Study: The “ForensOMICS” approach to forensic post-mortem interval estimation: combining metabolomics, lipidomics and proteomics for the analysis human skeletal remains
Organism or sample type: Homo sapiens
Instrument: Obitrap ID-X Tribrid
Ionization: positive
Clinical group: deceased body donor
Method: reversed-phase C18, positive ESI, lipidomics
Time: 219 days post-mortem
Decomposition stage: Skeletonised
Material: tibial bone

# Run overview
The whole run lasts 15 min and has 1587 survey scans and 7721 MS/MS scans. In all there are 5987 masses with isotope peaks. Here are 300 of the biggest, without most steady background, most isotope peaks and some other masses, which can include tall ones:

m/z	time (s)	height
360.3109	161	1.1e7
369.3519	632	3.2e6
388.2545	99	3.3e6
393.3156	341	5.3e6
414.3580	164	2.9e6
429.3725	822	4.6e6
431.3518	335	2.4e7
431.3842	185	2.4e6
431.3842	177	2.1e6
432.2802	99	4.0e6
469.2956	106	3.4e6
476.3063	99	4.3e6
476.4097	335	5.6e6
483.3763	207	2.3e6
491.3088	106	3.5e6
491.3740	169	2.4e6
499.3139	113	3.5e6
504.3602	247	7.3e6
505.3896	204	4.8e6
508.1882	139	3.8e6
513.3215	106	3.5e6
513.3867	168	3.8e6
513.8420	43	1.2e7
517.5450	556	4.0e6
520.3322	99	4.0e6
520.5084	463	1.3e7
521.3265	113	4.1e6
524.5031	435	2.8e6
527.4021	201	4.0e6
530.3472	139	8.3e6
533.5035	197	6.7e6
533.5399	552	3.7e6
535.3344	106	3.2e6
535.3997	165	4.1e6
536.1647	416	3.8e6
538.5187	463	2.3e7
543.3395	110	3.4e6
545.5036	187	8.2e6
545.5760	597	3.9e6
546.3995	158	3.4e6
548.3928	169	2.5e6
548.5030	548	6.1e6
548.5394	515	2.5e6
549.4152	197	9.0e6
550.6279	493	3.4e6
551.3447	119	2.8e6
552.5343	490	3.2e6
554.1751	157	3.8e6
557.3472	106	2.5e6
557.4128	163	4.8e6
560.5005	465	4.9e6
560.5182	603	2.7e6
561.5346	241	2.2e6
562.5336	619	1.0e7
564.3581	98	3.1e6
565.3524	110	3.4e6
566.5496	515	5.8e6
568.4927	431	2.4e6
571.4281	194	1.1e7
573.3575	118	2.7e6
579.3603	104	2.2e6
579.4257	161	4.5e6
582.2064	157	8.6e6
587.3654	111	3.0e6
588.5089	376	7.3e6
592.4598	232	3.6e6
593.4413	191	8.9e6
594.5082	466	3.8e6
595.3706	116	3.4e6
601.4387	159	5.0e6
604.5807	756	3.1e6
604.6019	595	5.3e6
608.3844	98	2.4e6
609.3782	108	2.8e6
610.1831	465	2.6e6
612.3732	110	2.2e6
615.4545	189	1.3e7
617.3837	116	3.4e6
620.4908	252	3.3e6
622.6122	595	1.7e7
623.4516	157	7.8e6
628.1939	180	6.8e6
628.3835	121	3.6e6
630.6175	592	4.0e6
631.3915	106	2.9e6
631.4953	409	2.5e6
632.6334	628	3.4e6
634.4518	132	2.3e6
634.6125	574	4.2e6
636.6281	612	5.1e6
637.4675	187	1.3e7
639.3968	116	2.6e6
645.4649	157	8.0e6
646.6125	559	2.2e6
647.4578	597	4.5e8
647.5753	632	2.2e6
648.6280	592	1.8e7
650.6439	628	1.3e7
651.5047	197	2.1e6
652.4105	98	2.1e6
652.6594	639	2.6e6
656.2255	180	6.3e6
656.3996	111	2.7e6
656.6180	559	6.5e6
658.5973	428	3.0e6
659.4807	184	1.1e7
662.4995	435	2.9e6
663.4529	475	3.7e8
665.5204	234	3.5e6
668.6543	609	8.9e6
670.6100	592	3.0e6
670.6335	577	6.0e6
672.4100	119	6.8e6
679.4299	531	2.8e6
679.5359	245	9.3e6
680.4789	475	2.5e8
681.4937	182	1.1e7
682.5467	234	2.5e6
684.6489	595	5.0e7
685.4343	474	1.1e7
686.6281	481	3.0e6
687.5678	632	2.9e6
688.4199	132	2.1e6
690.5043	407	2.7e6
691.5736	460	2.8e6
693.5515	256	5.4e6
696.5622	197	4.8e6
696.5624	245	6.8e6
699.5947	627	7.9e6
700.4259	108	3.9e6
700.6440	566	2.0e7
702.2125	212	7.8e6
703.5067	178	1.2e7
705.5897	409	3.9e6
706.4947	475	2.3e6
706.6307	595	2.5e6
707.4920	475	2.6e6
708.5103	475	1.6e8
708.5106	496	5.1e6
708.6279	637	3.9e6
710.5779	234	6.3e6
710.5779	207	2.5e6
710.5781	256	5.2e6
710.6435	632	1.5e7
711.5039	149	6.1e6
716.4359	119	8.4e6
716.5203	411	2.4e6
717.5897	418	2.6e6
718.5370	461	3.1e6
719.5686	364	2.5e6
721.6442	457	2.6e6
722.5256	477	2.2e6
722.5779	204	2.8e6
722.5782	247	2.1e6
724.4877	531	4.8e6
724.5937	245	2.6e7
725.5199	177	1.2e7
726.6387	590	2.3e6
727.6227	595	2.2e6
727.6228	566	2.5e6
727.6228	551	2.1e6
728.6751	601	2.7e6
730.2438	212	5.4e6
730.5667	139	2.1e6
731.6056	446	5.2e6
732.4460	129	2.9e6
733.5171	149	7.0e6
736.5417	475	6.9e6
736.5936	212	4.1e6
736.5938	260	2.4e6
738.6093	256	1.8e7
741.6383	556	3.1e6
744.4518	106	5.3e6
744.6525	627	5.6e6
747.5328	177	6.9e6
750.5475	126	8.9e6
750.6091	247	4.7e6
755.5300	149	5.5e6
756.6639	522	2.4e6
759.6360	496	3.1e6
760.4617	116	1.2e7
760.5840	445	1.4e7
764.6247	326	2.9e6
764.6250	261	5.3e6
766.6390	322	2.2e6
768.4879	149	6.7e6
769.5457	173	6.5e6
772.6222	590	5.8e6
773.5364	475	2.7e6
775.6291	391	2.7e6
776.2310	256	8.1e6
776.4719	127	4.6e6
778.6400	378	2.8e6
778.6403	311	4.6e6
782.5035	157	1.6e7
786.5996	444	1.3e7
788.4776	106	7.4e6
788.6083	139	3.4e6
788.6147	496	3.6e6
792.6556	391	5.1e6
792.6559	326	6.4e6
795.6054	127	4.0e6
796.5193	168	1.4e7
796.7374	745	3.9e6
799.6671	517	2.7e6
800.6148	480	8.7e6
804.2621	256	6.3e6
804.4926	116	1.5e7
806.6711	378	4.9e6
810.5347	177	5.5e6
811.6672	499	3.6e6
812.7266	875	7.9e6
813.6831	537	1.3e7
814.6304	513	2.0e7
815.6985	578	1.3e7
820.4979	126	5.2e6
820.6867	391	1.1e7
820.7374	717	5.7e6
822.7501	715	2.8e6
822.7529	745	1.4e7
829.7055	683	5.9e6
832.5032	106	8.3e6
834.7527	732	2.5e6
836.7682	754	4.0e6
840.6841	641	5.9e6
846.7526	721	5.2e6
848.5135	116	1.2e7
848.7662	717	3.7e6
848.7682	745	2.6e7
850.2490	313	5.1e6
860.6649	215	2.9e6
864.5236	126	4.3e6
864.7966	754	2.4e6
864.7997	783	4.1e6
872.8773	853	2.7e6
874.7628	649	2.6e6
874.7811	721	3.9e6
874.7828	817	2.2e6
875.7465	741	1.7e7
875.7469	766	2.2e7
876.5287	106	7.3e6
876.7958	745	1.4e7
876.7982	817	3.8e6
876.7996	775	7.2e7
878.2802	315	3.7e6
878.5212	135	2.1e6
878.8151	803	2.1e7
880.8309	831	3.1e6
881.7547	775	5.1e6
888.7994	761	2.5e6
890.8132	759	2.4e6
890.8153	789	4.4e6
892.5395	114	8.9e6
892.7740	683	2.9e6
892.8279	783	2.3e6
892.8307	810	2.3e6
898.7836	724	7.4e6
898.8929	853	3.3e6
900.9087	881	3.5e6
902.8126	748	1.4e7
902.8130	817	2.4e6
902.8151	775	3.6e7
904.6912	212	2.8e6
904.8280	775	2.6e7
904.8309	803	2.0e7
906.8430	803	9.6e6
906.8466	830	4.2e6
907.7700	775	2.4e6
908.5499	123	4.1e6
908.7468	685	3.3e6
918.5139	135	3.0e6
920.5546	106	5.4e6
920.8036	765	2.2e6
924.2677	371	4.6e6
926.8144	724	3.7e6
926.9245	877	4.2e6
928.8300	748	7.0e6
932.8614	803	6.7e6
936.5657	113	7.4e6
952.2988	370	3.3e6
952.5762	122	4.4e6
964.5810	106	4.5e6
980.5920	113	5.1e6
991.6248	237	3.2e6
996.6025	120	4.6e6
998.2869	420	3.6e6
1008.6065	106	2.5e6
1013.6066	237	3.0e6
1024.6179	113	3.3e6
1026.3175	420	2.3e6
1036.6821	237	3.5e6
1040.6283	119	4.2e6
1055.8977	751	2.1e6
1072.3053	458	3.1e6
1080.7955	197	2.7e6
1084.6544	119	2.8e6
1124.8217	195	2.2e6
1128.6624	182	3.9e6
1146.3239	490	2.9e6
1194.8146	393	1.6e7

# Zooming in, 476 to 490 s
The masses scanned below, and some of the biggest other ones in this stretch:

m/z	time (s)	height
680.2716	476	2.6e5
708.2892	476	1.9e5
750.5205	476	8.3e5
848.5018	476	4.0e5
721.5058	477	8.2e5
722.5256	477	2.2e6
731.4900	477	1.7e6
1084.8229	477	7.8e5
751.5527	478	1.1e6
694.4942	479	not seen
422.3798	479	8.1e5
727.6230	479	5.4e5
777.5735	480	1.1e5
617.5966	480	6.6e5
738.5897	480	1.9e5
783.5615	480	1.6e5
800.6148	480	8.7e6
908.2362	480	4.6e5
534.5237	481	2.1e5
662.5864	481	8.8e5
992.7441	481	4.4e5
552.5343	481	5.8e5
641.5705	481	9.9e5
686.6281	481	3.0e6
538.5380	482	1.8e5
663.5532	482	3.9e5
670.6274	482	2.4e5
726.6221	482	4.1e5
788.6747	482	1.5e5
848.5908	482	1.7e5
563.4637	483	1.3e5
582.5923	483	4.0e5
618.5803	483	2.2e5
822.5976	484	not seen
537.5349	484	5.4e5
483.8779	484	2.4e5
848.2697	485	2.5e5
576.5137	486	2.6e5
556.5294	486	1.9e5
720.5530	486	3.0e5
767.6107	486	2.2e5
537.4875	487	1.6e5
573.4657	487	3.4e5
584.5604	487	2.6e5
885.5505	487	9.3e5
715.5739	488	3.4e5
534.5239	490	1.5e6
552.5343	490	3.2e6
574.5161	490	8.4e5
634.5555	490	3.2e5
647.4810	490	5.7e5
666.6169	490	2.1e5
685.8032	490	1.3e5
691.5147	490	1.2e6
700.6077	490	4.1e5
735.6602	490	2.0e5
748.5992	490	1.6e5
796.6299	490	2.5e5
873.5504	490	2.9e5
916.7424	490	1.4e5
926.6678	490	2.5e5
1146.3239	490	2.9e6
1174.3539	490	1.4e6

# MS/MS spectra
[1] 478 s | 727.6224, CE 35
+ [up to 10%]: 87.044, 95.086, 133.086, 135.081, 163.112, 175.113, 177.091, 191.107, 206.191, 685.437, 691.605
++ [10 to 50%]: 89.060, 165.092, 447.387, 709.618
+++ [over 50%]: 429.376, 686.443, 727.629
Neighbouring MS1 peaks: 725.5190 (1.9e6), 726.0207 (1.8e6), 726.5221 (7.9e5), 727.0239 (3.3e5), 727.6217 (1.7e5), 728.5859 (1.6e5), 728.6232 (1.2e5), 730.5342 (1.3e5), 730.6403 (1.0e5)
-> Fragments with one fitting formula: 135.081 C9H11O+, 95.086 C7H11+, 89.060 C4H9O2+, 87.044 C4H7O2+. The spectrum may be mixed.

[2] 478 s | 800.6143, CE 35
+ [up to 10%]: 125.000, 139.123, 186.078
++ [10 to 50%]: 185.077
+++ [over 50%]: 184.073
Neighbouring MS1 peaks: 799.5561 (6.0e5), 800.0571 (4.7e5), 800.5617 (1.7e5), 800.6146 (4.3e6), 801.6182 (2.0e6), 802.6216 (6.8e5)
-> The ion is C45H87NO8P+. Class: Glycerophospholipids. A better scan would help confirm this.
Peak formulas, by exact mass: m/z 184.073 C5H15NO4P+ | m/z 125.000 C2H6O4P+

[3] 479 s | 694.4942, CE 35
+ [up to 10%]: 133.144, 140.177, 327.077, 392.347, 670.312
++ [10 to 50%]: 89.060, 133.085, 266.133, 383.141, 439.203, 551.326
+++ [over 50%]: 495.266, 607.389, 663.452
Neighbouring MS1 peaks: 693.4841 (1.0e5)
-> Precursor loses CH5N to 663.452. Fragments with one fitting formula: 133.144 C5H17N4+, 89.060 C4H9O2+. Commonly read as 89.060 (polyethylene glycol unit), though other structures fit.

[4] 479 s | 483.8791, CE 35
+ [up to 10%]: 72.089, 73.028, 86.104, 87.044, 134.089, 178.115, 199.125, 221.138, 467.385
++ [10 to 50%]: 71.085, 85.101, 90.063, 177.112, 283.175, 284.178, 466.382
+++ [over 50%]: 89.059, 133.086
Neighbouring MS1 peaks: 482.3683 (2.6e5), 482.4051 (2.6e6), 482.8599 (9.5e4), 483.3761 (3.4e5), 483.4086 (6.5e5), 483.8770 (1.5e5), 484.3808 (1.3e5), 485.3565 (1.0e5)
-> Fragments with one fitting formula: 89.059 C4H9O2+, 87.044 C4H7O2+, 85.101 C6H13+, 73.028 C3H5O2+, 71.085 C5H11+. Commonly read as 89.059 (polyethylene glycol unit), though other structures fit. The spectrum may be mixed.

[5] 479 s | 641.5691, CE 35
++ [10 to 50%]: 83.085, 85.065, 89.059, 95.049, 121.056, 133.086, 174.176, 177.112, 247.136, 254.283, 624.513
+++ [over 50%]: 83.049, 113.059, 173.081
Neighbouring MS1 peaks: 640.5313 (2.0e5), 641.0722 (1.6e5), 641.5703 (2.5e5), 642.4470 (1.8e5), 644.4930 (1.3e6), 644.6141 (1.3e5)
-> Best ion formula, uncertain: C39H77O6+.
Peak formulas, by exact mass: m/z 173.081 C8H13O4+ | m/z 113.059 C6H9O2+ | m/z 95.049 C6H7O+ | m/z 85.065 C5H9O+ | m/z 83.085 C6H11+ | m/z 83.049 C5H7O+

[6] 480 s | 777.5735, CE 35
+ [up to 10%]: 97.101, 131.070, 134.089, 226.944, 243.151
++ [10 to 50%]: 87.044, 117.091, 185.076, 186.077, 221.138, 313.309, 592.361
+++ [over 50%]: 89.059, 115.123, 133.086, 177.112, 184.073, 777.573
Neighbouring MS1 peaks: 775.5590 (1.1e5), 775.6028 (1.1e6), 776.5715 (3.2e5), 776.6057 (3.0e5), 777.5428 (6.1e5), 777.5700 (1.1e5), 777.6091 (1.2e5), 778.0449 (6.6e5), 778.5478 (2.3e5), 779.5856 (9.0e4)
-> Fragments with one fitting formula: 131.070 C6H11O3+, 117.091 C6H13O2+, 115.123 C6H15N2+, 97.101 C7H13+, 89.059 C4H9O2+, 87.044 C4H7O2+. Commonly read as 89.059 (polyethylene glycol unit), though other structures fit. The spectrum may be mixed.

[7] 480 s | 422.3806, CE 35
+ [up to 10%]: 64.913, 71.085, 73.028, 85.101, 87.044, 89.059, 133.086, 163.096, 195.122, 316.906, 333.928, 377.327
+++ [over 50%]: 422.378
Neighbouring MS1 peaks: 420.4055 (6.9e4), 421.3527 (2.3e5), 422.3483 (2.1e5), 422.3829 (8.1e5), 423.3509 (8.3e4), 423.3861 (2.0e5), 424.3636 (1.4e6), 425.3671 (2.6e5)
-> Fragments with one fitting formula: 163.096 C7H15O4+, 89.059 C4H9O2+, 87.044 C4H7O2+, 85.101 C6H13+, 73.028 C3H5O2+, 71.085 C5H11+. Commonly read as 89.059 (polyethylene glycol unit), though other structures fit.

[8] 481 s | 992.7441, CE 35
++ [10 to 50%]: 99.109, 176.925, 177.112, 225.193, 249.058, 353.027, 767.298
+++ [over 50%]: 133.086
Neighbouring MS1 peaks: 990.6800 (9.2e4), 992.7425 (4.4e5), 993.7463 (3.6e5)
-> Best ion formula, uncertain: C59H104NNaO7P+. This ion alone may not settle the call.

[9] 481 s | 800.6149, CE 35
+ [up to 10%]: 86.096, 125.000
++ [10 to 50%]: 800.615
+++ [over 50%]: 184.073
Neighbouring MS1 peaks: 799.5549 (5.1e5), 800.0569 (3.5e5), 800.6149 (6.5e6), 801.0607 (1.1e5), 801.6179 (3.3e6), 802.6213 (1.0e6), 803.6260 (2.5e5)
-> C45H87NO8P+; most likely C45H86NO8P as [M+H]+. No structure assigned.
Peak formulas, by exact mass: m/z 800.615 C45H87NO8P+ precursor | m/z 184.073 C5H15NO4P+ | m/z 125.000 C2H6O4P+ | m/z 86.096 C5H12N+

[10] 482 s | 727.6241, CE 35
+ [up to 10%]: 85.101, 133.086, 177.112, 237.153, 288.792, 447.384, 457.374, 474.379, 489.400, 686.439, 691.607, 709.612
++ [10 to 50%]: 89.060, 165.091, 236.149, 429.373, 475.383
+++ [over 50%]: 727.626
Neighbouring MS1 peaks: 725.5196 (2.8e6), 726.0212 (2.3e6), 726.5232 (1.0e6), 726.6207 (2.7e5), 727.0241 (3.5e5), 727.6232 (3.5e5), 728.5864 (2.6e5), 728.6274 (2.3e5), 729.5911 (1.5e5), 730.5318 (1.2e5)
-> Best ion formula, uncertain: C43H84NO7+.

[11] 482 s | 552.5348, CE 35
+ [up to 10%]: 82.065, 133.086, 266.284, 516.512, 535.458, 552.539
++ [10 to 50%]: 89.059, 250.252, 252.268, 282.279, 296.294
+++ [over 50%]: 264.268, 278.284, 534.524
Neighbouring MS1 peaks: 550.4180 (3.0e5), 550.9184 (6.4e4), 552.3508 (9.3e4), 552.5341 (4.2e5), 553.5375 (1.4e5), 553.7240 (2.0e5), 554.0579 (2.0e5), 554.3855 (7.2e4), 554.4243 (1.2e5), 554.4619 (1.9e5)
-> Fragments are those of a ceramide. Mass fits Cer 35:1;O2, C35H69NO3, as [M+H]+. Sum composition; the individual chains are not resolved.
Peak formulas, by exact mass: m/z 552.539 C35H70NO3+ precursor | m/z 534.524 C35H68NO2+ (loss of H2O) | m/z 516.512 C35H66NO+ (loss of 2 H2O) | m/z 296.294 C19H38NO+ | m/z 282.279 C18H36NO+ | m/z 278.284 C19H36N+ | m/z 266.284 C18H36N+ | m/z 264.268 C18H34N+ | m/z 252.268 C17H34N+ | m/z 250.252 C17H32N+ | m/z 82.065 C5H8N+

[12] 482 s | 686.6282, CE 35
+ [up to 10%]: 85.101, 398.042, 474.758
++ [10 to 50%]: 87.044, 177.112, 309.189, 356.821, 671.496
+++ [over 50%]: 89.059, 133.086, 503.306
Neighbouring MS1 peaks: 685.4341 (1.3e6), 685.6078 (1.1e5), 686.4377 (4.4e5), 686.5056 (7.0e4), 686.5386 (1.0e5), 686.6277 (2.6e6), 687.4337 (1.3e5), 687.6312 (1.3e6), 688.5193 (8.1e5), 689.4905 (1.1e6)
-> Fragments with one fitting formula: 89.059 C4H9O2+, 87.044 C4H7O2+, 85.101 C6H13+. Commonly read as 89.059 (polyethylene glycol unit), though other structures fit.

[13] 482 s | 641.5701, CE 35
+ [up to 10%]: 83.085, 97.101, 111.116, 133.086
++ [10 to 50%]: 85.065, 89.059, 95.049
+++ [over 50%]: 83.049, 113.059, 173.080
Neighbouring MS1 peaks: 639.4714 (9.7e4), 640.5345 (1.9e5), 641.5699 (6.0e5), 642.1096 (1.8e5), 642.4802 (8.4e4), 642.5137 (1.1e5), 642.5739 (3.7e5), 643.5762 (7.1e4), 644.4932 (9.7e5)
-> Best ion formula, uncertain: C39H77O6+.
Peak formulas, by exact mass: m/z 173.080 C8H13O4+ | m/z 113.059 C6H9O2+ | m/z 111.116 C8H15+ | m/z 97.101 C7H13+ | m/z 95.049 C6H7O+ | m/z 85.065 C5H9O+ | m/z 83.085 C6H11+ | m/z 83.049 C5H7O+

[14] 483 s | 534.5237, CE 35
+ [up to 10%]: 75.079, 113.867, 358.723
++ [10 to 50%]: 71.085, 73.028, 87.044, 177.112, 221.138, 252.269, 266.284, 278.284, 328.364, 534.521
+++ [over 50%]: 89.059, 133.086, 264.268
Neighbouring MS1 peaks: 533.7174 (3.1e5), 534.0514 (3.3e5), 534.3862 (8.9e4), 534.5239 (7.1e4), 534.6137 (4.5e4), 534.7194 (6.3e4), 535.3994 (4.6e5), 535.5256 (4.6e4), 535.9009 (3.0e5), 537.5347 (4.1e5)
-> Elutes with scan 11, and the two masses fit one molecule, C35H69NO3, as [M+H]+ there and [M+H-H2O]+ here. Tentatively the lipid Cer 35:1;O2 (C35H69NO3, [M+H-H2O]+). This ion alone may not settle the call. The spectrum may be mixed.
Peak formulas, by exact mass: m/z 534.521 C35H68NO2+ precursor | m/z 278.284 C19H36N+ | m/z 266.284 C18H36N+ | m/z 264.268 C18H34N+ | m/z 87.044 C4H7O2+ | m/z 73.028 C3H5O2+ | m/z 71.085 C5H11+

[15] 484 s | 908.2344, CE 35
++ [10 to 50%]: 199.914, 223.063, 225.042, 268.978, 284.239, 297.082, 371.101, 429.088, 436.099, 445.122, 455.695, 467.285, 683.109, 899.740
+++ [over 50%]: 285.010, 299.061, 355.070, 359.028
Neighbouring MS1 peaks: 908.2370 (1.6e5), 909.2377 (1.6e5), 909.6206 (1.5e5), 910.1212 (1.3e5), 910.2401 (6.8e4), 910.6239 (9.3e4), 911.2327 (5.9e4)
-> Reads as siloxane background ion.

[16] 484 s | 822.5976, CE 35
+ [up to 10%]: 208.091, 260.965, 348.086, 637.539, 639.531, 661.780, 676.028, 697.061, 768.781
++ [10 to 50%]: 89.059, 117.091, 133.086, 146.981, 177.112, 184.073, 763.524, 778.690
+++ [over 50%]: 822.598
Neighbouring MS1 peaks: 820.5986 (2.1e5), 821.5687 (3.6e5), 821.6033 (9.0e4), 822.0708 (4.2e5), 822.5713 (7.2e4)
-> Best ion formula, uncertain: C45H86NNaO8P+.
Peak formulas, by exact mass: m/z 822.598 C45H86NNaO8P+ precursor | m/z 763.524 C42H77NaO8P+ (loss of C3H9N) | m/z 260.965 C5H5NNaO8P+• | m/z 146.981 C2H5NaO4P+ | m/z 117.091 C6H13O2+

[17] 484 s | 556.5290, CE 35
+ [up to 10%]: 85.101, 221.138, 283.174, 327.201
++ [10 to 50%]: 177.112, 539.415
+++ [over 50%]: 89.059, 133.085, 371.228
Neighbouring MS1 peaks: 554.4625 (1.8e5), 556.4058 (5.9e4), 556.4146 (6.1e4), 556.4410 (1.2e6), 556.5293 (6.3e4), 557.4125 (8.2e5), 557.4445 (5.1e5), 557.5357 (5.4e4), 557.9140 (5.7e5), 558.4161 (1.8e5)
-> Fragments with one fitting formula: 89.059 C4H9O2+, 85.101 C6H13+. Commonly read as 89.059 (polyethylene glycol unit), though other structures fit. The spectrum may be mixed.

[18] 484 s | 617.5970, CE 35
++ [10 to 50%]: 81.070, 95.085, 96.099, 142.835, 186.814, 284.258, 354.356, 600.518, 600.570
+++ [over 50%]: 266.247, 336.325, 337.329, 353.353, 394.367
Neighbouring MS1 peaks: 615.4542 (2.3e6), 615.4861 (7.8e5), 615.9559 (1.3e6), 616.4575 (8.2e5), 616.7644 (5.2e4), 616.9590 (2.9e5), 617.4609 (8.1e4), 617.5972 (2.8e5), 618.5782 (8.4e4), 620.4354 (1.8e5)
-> Best ion formula, uncertain: C40H77N2O2+. The spectrum may be mixed.
Peak formulas, by exact mass: m/z 600.570 C40H74NO2+ (loss of NH3) | m/z 394.367 C25H48NO2+ | m/z 353.353 C22H45N2O+ | m/z 336.325 C22H42NO+ | m/z 284.258 C17H34NO2+ | m/z 266.247 C17H32NO+ | m/z 95.085 C7H11+ | m/z 81.070 C6H9+

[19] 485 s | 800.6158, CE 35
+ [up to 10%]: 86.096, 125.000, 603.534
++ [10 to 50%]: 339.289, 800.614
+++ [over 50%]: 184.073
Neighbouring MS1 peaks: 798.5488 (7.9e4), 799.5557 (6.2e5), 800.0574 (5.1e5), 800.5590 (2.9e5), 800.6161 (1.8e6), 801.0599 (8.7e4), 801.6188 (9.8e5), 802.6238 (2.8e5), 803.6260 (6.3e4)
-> Best ion formula, uncertain: C45H87NO8P+.
Peak formulas, by exact mass: m/z 800.614 C45H87NO8P+ precursor | m/z 603.534 C39H71O4+ | m/z 339.289 C21H39O3+ | m/z 184.073 C5H15NO4P+ | m/z 125.000 C2H6O4P+ | m/z 86.096 C5H12N+

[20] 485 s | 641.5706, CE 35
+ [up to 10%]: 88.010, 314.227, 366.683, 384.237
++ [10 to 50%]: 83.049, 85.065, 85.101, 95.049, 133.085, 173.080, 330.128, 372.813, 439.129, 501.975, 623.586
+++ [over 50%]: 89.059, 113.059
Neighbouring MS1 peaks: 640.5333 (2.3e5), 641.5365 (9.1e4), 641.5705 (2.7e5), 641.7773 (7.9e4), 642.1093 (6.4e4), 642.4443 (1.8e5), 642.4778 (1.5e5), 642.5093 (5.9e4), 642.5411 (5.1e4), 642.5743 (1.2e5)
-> Best ion formula, uncertain: C39H77O6+.
Peak formulas, by exact mass: m/z 173.080 C8H13O4+ | m/z 113.059 C6H9O2+ | m/z 95.049 C6H7O+ | m/z 85.101 C6H13+ | m/z 85.065 C5H9O+ | m/z 83.049 C5H7O+

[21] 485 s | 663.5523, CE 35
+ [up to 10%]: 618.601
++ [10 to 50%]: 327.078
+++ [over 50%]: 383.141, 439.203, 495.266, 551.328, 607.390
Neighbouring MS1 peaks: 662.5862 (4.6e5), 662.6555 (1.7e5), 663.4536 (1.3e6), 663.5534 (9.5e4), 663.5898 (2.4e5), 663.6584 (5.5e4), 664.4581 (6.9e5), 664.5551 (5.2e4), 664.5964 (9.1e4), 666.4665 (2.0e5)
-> Best ion formula, uncertain: C39H76NaO6+. This ion alone may not settle the call. Much of the strong signal is not assigned to this ion. The spectrum may be mixed.

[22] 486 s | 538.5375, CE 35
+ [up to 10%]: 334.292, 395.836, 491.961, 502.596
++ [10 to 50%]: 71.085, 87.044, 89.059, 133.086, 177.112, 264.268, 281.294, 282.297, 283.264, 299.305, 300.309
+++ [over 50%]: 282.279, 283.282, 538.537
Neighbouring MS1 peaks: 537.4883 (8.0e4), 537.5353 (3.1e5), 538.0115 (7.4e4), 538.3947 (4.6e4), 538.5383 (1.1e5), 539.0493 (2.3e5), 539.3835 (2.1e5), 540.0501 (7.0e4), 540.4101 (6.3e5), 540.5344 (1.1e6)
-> The ion is C34H69N2O2+. What was isolated is the M+1 isotope of that ion. The spectrum may be mixed.

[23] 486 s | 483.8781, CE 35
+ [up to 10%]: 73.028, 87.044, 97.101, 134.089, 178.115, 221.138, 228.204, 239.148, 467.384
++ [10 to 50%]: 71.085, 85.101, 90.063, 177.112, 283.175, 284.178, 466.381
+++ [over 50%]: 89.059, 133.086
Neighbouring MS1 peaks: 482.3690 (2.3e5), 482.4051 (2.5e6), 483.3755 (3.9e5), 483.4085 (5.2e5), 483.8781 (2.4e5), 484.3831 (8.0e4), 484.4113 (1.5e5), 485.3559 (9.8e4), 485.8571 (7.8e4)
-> Fragments with one fitting formula: 97.101 C7H13+, 89.059 C4H9O2+, 87.044 C4H7O2+, 85.101 C6H13+, 73.028 C3H5O2+, 71.085 C5H11+. Commonly read as 89.059 (polyethylene glycol unit), though other structures fit. The spectrum may be mixed.

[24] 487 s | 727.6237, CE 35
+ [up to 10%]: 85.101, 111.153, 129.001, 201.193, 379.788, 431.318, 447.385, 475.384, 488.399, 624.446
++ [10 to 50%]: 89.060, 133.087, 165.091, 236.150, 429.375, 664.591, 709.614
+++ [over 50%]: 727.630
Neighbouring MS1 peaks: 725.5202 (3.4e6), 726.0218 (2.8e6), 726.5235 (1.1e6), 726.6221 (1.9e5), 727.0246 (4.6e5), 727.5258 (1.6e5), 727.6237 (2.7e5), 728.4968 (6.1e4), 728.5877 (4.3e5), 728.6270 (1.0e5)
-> Best ion formula, uncertain: C43H84NO7+. What was isolated is the M+1 isotope of that ion. The spectrum may be mixed.

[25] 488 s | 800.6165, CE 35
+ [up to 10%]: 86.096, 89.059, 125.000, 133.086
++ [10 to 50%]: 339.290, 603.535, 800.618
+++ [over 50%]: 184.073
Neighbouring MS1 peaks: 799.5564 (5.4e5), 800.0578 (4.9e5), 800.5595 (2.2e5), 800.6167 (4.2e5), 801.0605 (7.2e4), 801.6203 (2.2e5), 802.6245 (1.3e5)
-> Best ion formula, uncertain: C45H87NO8P+. The spectrum may be mixed.
Peak formulas, by exact mass: m/z 800.618 C45H87NO8P+ precursor | m/z 339.290 C21H39O3+ | m/z 184.073 C5H15NO4P+ | m/z 125.000 C2H6O4P+ | m/z 86.096 C5H12N+

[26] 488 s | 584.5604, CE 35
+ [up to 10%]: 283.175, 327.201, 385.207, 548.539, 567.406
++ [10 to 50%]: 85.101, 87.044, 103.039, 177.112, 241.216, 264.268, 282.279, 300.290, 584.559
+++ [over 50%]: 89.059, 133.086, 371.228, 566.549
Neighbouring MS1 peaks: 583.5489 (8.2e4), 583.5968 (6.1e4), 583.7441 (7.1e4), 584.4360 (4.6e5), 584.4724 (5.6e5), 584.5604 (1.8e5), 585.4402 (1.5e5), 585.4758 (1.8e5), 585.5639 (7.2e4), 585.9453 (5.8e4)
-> Best ion formula, uncertain: C36H74NO4+. This spectrum alone may not be enough to confirm it. The spectrum may be mixed.
Peak formulas, by exact mass: m/z 584.559 C36H74NO4+ precursor | m/z 566.549 C36H72NO3+ (loss of H2O) | m/z 548.539 C36H70NO2+ (loss of 2 H2O) | m/z 300.290 C18H38NO2+ | m/z 282.279 C18H36NO+ | m/z 264.268 C18H34N+ | m/z 241.216 C15H29O2+ | m/z 103.039 C4H7O3+ | m/z 87.044 C4H7O2+ | m/z 85.101 C6H13+

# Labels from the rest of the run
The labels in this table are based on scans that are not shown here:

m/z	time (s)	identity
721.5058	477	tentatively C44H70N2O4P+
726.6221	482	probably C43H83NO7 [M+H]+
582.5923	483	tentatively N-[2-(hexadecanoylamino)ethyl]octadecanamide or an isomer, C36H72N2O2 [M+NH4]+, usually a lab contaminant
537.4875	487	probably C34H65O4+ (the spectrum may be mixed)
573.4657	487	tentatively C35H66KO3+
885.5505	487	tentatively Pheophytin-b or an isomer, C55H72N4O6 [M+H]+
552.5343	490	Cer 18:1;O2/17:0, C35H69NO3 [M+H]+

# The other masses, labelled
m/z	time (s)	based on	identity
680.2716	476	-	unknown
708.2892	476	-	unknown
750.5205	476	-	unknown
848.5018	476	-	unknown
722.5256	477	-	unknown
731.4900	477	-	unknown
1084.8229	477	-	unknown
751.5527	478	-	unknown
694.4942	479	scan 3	unknown
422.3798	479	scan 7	unknown
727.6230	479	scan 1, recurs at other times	unknown (perhaps background, or a peak's tail)
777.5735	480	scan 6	unknown
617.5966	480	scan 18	tentatively C40H77N2O2+ (the spectrum may be mixed)
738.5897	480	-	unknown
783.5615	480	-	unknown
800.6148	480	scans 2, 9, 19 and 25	probably C45H86NO8P [M+H]+
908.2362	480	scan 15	probably a siloxane background ion
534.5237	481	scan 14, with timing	probably [M+H-H2O]+ of the molecule that gives 552.5343 (Cer 35:1;O2)
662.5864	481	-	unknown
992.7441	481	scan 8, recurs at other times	tentatively C59H104NNaO7P+ (perhaps background, or a peak's tail)
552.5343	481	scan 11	Cer 35:1;O2, C35H69NO3 [M+H]+
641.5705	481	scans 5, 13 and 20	tentatively C39H77O6+
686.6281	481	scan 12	unknown
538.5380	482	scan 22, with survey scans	probably an isotope peak of 537.5349
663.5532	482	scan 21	tentatively C39H76NaO6+ (the spectrum may be mixed)
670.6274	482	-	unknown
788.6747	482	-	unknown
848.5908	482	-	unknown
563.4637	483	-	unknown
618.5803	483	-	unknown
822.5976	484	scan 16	tentatively C45H86NNaO8P+ (not in the survey scan, so doubtful)
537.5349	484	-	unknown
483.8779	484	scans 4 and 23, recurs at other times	unknown (perhaps background, or a peak's tail)
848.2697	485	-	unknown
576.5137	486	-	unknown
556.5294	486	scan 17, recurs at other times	unknown (perhaps background, or a peak's tail)
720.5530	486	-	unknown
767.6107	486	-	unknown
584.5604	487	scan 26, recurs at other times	tentatively C36H74NO4+ (the spectrum may be mixed) (perhaps background, or a peak's tail)
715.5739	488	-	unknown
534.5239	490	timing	probably [M+H-H2O]+ of the molecule that gives 552.5343 (Cer 18:1;O2/17:0)
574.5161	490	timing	probably [M+Na]+ of the molecule that gives 552.5343 (Cer 18:1;O2/17:0)
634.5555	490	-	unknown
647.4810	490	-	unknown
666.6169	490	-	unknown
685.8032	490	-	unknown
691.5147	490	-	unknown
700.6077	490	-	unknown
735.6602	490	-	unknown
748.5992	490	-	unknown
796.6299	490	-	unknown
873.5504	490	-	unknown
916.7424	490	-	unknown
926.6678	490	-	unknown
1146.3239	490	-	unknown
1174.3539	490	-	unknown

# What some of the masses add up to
- At 481 s, 2 masses probably come from one molecule, Cer 35:1;O2 (C35H69NO3): 552.5343 [M+H]+ and 534.5237 [M+H-H2O]+.
- At 490 s, 3 masses probably come from one molecule, Cer 18:1;O2/17:0 (C35H69NO3): 552.5343 [M+H]+, 574.5161 [M+Na]+ and 534.5239 [M+H-H2O]+.